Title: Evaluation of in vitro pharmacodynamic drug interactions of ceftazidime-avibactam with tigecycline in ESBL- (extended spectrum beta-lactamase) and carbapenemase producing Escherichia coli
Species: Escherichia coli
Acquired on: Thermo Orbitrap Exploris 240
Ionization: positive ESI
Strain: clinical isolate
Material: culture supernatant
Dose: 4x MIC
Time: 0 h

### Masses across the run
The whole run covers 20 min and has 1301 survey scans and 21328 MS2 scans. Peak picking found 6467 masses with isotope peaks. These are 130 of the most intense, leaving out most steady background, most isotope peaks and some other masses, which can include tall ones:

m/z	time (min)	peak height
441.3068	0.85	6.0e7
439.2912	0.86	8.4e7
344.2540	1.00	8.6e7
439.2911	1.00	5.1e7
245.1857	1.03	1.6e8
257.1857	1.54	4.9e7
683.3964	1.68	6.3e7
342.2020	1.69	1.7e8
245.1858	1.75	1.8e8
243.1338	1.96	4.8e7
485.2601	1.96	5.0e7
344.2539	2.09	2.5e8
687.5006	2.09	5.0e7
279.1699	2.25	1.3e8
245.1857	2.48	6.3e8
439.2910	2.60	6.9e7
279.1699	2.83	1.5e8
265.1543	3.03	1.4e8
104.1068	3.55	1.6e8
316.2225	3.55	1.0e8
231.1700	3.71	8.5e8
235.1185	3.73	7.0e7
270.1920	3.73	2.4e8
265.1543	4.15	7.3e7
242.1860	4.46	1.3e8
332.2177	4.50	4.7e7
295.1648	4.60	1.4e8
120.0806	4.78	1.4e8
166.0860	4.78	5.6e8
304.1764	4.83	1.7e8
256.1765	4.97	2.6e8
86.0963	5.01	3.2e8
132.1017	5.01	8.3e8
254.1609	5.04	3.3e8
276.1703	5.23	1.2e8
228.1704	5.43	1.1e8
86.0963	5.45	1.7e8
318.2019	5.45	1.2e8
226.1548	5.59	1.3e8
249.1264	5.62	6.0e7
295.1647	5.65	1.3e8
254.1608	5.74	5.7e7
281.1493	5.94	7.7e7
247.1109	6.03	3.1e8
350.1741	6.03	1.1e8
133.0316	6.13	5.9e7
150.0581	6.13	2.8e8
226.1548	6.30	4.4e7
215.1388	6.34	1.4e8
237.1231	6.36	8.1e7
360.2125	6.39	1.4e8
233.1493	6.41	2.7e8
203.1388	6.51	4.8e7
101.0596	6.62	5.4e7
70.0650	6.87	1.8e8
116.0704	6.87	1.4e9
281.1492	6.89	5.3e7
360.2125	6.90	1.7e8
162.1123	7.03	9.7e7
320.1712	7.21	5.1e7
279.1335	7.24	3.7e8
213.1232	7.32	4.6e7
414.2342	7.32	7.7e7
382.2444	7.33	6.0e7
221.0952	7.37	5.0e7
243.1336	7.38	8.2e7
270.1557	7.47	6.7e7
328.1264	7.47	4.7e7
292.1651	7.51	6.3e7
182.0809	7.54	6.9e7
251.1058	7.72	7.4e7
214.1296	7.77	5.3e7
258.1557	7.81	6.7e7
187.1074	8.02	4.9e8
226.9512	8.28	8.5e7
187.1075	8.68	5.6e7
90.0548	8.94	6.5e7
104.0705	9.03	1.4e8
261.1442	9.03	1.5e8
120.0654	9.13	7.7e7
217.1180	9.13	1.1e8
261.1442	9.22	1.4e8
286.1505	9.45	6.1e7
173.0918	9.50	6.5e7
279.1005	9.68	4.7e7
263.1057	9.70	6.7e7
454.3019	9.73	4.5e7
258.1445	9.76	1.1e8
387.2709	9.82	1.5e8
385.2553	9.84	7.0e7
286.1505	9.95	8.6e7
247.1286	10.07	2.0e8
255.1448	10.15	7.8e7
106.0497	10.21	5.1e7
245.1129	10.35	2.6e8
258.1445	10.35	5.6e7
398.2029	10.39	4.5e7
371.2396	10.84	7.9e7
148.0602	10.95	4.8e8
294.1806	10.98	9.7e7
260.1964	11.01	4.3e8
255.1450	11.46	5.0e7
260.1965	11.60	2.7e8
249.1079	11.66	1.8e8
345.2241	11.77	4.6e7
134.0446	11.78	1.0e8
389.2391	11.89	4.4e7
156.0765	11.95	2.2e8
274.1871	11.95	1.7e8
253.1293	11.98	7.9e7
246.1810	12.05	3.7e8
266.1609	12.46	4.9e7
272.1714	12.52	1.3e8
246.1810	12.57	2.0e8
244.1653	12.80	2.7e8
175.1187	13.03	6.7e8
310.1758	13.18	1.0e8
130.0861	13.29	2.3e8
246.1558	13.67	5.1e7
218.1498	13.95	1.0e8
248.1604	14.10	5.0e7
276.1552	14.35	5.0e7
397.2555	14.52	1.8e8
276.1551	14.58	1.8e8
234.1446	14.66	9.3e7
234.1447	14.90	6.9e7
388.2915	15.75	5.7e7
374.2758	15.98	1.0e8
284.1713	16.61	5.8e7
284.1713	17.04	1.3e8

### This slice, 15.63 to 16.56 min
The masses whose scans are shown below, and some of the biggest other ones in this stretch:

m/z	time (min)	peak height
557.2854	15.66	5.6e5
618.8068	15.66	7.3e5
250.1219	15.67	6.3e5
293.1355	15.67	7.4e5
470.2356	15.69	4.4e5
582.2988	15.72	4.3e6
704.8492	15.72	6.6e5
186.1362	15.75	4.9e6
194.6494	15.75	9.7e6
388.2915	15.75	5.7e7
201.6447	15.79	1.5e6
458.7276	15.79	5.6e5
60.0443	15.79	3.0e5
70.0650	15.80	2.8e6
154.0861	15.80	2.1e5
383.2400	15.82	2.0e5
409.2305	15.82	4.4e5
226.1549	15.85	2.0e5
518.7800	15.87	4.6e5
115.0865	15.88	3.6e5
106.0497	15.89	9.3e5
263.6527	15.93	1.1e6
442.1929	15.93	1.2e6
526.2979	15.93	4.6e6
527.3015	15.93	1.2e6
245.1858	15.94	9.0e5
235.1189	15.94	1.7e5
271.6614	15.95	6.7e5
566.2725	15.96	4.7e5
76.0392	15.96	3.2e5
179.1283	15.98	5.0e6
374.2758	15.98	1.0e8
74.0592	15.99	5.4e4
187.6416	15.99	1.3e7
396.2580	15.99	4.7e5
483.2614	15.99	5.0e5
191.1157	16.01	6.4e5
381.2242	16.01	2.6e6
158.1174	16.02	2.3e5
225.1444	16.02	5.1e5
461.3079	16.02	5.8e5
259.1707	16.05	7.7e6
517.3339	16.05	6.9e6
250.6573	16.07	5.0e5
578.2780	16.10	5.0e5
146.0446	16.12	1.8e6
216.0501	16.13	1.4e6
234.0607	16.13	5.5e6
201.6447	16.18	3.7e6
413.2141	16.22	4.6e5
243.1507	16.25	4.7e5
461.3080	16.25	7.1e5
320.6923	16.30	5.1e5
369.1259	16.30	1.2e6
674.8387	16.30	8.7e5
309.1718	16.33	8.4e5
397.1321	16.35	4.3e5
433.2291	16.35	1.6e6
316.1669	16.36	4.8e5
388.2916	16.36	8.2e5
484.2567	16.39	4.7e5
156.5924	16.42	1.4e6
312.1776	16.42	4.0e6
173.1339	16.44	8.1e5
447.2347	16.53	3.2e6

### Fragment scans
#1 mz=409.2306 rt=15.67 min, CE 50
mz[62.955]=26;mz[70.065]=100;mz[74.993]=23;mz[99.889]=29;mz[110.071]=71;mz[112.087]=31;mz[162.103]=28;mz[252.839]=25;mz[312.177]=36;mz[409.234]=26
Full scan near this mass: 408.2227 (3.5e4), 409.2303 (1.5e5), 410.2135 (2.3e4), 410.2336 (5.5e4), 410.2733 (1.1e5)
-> [M+H]+ of C17H28N8O4; a weak lead is NC(N)=NCCCC(N)C(=O)NC(Cc1cnc[nH]1)C(=O)N1CCCC1C(=O)O or something close to it.
Candidates for C17H28N8O4 [M+H]+, with the chance of each:
- 0.11 NC(N)=NCCCC(N)C(=O)NC(Cc1cnc[nH]1)C(=O)N1CCCC1C(=O)O
- 0.05 NC(N)=NCCCC(NC(=O)C(N)Cc1cnc[nH]1)C(=O)N1CCCC1C(=O)O
- 0.84 something else
Peak assignments:
- 409.234 C17H29N8O4+ (precursor)
- 312.177 C12H22N7O3+ (C5H7NO lost)
- 162.103 C9H12N3+
- 112.087 C5H10N3+
- 110.071 C5H8N3+
- 70.065 C4H8N+

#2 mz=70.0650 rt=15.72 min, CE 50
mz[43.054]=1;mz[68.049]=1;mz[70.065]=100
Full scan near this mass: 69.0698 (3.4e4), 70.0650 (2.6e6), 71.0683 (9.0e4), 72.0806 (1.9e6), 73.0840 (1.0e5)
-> The ion is C4H8N+.
Peak assignments:
- 70.065 C4H8N+ (precursor)
- 43.054 C3H7+ (HCN lost)

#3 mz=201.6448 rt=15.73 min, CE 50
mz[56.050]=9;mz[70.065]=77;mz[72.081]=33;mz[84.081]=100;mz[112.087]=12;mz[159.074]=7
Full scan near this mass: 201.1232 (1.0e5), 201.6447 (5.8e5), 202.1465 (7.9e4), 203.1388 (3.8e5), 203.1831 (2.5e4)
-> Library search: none. No formula scored well.

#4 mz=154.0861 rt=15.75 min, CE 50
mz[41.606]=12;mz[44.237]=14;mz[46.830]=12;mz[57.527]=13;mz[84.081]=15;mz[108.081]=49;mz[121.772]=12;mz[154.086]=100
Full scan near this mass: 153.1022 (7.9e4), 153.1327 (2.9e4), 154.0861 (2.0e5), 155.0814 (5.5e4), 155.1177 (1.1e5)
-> Likely formula C8H11NO2 ([M+H]+, ion C8H12NO2+). This scan alone may not settle the call.
Peak assignments:
- 154.086 C8H12NO2+ (precursor)
- 108.081 C7H10N+ (CH2O2 lost)
- 84.081 C5H10N+ (C3H2O2 lost)

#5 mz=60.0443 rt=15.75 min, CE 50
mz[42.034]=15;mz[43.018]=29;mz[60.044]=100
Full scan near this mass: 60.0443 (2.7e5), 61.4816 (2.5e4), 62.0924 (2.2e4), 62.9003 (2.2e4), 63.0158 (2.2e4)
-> The ion is C2H6NO+. Class: Carboximidic acids and derivatives. May be an in-source fragment.
Peak assignments:
- 60.044 C2H6NO+ (precursor)
- 43.018 C2H3O+ (NH3 lost)
- 42.034 C2H4N+ (H2O lost)

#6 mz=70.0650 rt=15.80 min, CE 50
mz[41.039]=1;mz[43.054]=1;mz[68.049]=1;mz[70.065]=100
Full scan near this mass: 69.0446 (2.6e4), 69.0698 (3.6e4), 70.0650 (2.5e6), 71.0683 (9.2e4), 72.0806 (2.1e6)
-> The ion is C4H8N+. May be an in-source fragment.
Peak assignments:
- 70.065 C4H8N+ (precursor)
- 43.054 C3H7+ (HCN lost)
- 41.039 C3H5+ (CH3N lost)

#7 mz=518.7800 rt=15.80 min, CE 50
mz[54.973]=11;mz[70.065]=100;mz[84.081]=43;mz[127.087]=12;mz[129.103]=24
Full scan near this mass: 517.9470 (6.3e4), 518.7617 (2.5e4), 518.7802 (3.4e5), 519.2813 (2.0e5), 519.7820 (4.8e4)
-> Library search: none. No formula scored well. Fragments with one fitting formula: 127.087 C6H11N2O+, 84.081 C5H10N+, 70.065 C4H8N+. Commonly read as 84.081 (lysine or pipecolate immonium), 70.065 (proline immonium), though other structures fit.

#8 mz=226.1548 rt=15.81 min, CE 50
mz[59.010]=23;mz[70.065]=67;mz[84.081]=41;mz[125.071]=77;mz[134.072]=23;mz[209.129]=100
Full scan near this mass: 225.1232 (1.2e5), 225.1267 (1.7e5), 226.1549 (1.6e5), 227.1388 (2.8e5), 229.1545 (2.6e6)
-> Likely formula C11H19N3O2 ([M+H]+, ion C11H20N3O2+). Class: Carboxylic acids and derivatives. The spectrum may be mixed.
Peak assignments:
- 209.129 C11H17N2O2+ (NH3 lost)
- 134.072 C9H10O+•
- 125.071 C6H9N2O+
- 84.081 C5H10N+
- 70.065 C4H8N+

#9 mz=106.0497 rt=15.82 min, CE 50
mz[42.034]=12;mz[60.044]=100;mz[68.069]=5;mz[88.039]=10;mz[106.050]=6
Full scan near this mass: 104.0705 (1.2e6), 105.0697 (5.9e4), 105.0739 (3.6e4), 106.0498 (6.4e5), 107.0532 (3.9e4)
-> Likely SERINE, NC(CO)C(=O)O (C3H7NO3, [M+H]+). Class: Carboxylic acids and derivatives.
Candidates for C3H7NO3 [M+H]+, with the chance of each:
- 0.72 SERINE, NC(CO)C(=O)O
- 0.28 something else
Peak assignments:
- 106.050 C3H8NO3+ (precursor)
- 88.039 C3H6NO2+ (H2O lost)
- 60.044 C2H6NO+ (CH2O2 lost)
- 42.034 C2H4N+ (CH2O2 + H2O lost)

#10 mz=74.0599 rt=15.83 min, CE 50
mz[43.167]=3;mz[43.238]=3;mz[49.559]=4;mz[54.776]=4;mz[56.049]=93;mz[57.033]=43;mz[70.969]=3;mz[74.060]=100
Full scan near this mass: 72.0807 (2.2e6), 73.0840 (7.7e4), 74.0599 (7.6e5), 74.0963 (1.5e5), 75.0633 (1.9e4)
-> The ion is C3H8NO+.
Candidates for C3H7NO [M+H]+, with the chance of each:
- 0.14 N-Methylacetamide, CNC(C)=O
- 0.14 Propanamide, CCC(N)=O
- 0.13 2-aminoprop-2-en-1-ol, C=C(N)CO
- 0.09 Aminoacetone, CC(=O)CN
- 0.06 3-aminoprop-2-en-1-ol, NC=CCO
- 0.44 something else
Peak assignments:
- 74.060 C3H8NO+ (precursor)
- 57.033 C3H5O+ (NH3 lost)
- 56.049 C3H6N+ (H2O lost)

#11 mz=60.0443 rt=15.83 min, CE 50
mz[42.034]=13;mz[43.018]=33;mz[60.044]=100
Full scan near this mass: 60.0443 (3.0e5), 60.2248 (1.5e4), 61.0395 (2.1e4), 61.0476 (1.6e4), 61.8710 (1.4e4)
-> The ion is C2H6NO+. Class: Carboximidic acids and derivatives. May be an in-source fragment.
Peak assignments:
- 60.044 C2H6NO+ (precursor)
- 43.018 C2H3O+ (NH3 lost)
- 42.034 C2H4N+ (H2O lost)

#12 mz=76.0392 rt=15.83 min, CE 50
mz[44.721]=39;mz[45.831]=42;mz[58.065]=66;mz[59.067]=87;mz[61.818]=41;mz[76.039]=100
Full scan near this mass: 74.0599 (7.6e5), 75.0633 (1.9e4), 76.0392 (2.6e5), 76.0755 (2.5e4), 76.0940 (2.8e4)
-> Tentative composition C2H6NO2+. Some main peaks are unassigned, so the spectrum may be mixed.

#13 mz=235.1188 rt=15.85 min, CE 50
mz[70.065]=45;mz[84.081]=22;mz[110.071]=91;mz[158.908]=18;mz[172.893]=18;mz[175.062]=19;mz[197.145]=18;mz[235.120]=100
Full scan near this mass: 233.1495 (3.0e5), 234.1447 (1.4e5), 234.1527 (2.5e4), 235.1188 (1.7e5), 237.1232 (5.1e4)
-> [M+H]+ of C11H14N4O2; best candidate, uncertain: Cyclo(his-pro), O=C1C(Cc2cnc[nH]2)N=C(O)C2CCCN12. Class: Carboxylic acids and derivatives.
Candidates for C11H14N4O2 [M+H]+, with the chance of each:
- 0.68 Cyclo(his-pro), O=C1C(Cc2cnc[nH]2)N=C(O)C2CCCN12
- 0.32 something else
Peak assignments:
- 235.120 C11H15N4O2+ (precursor)
- 175.062 C8H7N4O+ (C3H8O lost)
- 110.071 C5H8N3+
- 84.081 C5H10N+
- 70.065 C4H8N+

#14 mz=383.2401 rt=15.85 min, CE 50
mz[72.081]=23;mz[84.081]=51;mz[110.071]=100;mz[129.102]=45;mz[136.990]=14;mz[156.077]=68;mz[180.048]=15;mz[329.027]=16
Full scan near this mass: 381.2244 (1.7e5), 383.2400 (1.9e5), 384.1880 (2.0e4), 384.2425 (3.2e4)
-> [M+H]+ of C17H30N6O4; a weak lead is CC(C)C(NC(=O)C(N)CCCCN)C(=O)NC(Cc1cnc[nH]1)C(=O)O or something close to it. Class: Polypeptides.
Peak assignments:
- 156.077 C6H10N3O2+
- 129.102 C6H13N2O+
- 110.071 C5H8N3+
- 84.081 C5H10N+
- 72.081 C4H10N+

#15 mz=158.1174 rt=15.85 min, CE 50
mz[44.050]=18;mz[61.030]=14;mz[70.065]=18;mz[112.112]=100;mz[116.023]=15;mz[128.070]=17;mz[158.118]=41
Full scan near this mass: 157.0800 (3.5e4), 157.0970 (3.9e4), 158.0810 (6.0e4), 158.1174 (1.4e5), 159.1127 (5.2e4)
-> Likely formula C8H15NO2 ([M+H]+, ion C8H16NO2+). Class: Carboxylic acids and derivatives.
Peak assignments:
- 158.118 C8H16NO2+ (precursor)
- 128.070 C6H10NO2+ (C2H6 lost)
- 112.112 C7H14N+ (CH2O2 lost)
- 70.065 C4H8N+ (C4H8O2 lost)
- 44.050 C2H6N+

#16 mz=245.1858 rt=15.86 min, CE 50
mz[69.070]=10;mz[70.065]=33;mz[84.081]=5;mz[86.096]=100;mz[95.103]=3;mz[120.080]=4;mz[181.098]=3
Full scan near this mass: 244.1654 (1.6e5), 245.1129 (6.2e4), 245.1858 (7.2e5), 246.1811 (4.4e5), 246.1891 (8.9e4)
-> [M+H]+ of C12H24N2O3; a weak lead is H-Leu-Ile-OH, CCC(C)C(NC(=O)C(N)CC(C)C)C(=O)O or something close to it. Class: Carboxylic acids and derivatives.
Peak assignments:
- 120.080 C8H10N+
- 86.096 C5H12N+
- 84.081 C5H10N+
- 70.065 C4H8N+
- 69.070 C5H9+

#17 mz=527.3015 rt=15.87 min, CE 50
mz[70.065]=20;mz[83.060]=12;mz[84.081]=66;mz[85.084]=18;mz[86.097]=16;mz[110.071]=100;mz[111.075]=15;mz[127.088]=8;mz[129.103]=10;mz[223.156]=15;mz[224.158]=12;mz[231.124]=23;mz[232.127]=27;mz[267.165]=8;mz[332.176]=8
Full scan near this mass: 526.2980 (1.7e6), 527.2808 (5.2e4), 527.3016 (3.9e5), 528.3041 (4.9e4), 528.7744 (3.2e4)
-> Likely formula C23H39N7O7 ([M+H]+, ion C23H40N7O7+). Class: Polypeptides. The selected precursor is its M+1 isotope peak.

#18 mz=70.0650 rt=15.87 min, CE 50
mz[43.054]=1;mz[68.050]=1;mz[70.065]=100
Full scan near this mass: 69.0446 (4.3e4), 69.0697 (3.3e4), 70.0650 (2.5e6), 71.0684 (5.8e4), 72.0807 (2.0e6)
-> The ion is C4H8N+.
Peak assignments:
- 70.065 C4H8N+ (precursor)
- 43.054 C3H7+ (HCN lost)

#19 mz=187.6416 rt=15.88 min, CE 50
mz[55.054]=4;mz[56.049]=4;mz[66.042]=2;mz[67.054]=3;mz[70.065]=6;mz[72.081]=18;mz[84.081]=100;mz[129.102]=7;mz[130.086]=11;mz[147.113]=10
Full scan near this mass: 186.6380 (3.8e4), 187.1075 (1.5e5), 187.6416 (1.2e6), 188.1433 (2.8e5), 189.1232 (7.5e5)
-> Reads as multiply charged ion. This ion alone may not settle the call.

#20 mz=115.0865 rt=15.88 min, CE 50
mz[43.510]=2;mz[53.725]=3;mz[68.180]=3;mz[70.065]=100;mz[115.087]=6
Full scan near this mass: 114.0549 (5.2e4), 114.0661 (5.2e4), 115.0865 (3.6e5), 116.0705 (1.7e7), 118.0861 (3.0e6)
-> The ion is C5H11N2O+. Class: Carboxylic acids and derivatives. This scan alone may not settle the call.
Peak assignments:
- 115.087 C5H11N2O+ (precursor)
- 70.065 C4H8N+ (CH3NO lost)

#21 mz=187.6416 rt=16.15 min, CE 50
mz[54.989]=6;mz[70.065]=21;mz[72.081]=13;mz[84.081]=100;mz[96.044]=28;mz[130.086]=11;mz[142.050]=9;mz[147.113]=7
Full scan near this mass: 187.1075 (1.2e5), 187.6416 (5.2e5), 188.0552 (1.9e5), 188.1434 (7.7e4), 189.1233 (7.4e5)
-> Reads as multiply charged ion. This ion alone may not settle the call.

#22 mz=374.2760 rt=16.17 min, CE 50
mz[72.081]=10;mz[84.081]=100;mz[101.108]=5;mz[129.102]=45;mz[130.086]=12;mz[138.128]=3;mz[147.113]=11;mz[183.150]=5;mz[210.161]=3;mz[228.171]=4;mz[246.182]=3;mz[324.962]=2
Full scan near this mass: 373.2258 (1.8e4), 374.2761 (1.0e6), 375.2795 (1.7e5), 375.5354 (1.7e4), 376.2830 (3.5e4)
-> [M+H]+ of C17H35N5O4; a weak lead is lysylvalyllysine, CC(C)C(NC(=O)C(N)CCCCN)C(=O)NC(CCCCN)C(=O)O or something close to it. Class: Polypeptides.
Peak assignments:
- 183.150 C10H19N2O+
- 147.113 C6H15N2O2+
- 130.086 C6H12NO2+
- 129.102 C6H13N2O+
- 101.108 C5H13N2+
- 84.081 C5H10N+
- 72.081 C4H10N+

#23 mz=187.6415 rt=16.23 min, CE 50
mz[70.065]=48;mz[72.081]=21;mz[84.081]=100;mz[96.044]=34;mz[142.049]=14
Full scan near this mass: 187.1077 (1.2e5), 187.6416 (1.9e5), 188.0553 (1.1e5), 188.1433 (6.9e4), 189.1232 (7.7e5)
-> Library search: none. No formula scored well. The spectrum may be mixed.

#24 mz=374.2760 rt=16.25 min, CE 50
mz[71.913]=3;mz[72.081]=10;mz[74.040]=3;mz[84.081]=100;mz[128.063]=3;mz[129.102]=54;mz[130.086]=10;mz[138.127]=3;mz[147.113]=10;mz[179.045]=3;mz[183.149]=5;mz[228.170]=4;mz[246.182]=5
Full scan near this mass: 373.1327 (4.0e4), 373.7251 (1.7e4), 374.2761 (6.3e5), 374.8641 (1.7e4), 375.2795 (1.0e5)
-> [M+H]+ of C17H35N5O4; a weak lead is lysylvalyllysine, CC(C)C(NC(=O)C(N)CCCCN)C(=O)NC(CCCCN)C(=O)O or something close to it. Class: Polypeptides.
Peak assignments:
- 246.182 C11H24N3O3+
- 183.149 C10H19N2O+
- 147.113 C6H15N2O2+
- 130.086 C6H12NO2+
- 129.102 C6H13N2O+
- 84.081 C5H10N+
- 72.081 C4H10N+

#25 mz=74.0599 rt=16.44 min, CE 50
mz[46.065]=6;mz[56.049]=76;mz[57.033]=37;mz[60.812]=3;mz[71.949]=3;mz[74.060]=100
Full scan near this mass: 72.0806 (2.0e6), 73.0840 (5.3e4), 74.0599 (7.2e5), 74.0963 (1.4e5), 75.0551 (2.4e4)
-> Likely formula C3H7NO ([M+H]+, ion C3H8NO+).
Candidates for C3H7NO [M+H]+, with the chance of each:
- 0.39 Aminoacetone, CC(=O)CN
- 0.09 Propanamide, CCC(N)=O
- 0.03 2-aminoprop-2-en-1-ol, C=C(N)CO
- 0.49 something else
Peak assignments:
- 74.060 C3H8NO+ (precursor)
- 57.033 C3H5O+ (NH3 lost)
- 56.049 C3H6N+ (H2O lost)
- 46.065 C2H8N+ (CO lost)

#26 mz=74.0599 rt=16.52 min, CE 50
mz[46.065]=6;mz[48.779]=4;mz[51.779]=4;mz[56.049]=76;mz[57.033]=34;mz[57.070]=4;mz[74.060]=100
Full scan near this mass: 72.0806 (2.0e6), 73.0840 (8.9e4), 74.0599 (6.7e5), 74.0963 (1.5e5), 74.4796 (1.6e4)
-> The ion is C3H8NO+. May be an in-source fragment.
Peak assignments:
- 74.060 C3H8NO+ (precursor)
- 57.033 C3H5O+ (NH3 lost)
- 56.049 C3H6N+ (H2O lost)
- 46.065 C2H8N+ (CO lost)

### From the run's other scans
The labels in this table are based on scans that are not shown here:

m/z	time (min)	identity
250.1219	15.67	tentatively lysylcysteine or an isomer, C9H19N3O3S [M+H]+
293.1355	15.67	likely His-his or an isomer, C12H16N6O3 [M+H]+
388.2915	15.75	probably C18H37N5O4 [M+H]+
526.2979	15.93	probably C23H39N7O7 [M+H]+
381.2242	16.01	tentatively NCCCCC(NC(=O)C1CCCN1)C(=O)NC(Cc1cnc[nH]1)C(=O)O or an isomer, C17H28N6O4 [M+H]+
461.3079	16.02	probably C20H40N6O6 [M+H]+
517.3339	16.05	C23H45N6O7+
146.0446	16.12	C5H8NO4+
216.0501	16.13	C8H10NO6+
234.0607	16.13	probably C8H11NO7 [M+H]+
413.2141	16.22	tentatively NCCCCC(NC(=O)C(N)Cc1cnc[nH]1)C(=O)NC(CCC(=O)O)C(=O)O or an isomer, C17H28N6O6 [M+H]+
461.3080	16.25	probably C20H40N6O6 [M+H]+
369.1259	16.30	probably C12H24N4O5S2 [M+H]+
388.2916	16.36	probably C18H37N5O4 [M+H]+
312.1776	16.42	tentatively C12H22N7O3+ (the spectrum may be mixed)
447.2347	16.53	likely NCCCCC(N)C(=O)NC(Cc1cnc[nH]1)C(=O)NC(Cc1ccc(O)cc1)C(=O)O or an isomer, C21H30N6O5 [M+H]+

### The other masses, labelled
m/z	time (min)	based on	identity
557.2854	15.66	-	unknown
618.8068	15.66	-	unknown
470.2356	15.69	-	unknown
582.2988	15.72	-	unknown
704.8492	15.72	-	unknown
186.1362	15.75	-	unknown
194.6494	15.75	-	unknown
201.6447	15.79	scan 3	unknown
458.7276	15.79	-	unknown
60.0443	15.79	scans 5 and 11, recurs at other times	C2H6NO+ (perhaps background, or a peak's tail)
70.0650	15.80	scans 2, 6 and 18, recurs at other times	C4H8N+ (perhaps background, or a peak's tail)
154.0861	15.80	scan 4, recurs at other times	probably C8H11NO2 [M+H]+ (perhaps background, or a peak's tail)
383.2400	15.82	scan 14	tentatively CC(C)C(NC(=O)C(N)CCCCN)C(=O)NC(Cc1cnc[nH]1)C(=O)O or an isomer, C17H30N6O4 [M+H]+
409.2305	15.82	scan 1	tentatively NC(N)=NCCCC(N)C(=O)NC(Cc1cnc[nH]1)C(=O)N1CCCC1C(=O)O or an isomer, C17H28N8O4 [M+H]+
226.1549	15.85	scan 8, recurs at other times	probably C11H19N3O2 [M+H]+ (the spectrum may be mixed) (perhaps background, or a peak's tail)
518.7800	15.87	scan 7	unknown
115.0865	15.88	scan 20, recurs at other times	probably C5H11N2O+ (perhaps background, or a peak's tail)
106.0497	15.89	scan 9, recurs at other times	likely SERINE, C3H7NO3 [M+H]+ (perhaps background, or a peak's tail)
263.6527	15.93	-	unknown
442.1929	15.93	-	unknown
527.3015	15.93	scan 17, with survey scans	probably an isotope peak of 526.2979
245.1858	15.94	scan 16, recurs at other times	tentatively H-Leu-Ile-OH or an isomer, C12H24N2O3 [M+H]+ (perhaps background, or a peak's tail)
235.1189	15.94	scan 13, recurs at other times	tentatively Cyclo(his-pro), C11H14N4O2 [M+H]+ (perhaps background, or a peak's tail)
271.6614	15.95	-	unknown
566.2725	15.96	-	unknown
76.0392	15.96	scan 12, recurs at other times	tentatively C2H6NO2+ (the spectrum may be mixed) (perhaps background, or a peak's tail)
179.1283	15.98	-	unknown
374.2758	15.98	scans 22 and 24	tentatively lysylvalyllysine or an isomer, C17H35N5O4 [M+H]+
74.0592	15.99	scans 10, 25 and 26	probably C3H7NO [M+H]+
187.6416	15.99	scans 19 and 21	probably a multiply charged ion
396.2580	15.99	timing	probably [M+Na]+ of the molecule that gives 374.2758 (tentatively lysylvalyllysine or an isomer)
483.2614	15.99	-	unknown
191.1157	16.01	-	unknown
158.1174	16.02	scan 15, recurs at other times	probably C8H15NO2 [M+H]+ (perhaps background, or a peak's tail)
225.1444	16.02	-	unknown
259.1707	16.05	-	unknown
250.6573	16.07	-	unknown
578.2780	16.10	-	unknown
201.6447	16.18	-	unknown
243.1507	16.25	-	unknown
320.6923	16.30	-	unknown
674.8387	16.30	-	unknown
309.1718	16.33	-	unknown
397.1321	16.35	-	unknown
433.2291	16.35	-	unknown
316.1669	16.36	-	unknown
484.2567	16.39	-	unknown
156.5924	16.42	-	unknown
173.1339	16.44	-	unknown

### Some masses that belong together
- At 15.98 min, 2 masses probably come from one molecule, tentatively lysylvalyllysine or an isomer (C17H35N5O4): 374.2758 [M+H]+ and 396.2580 [M+Na]+.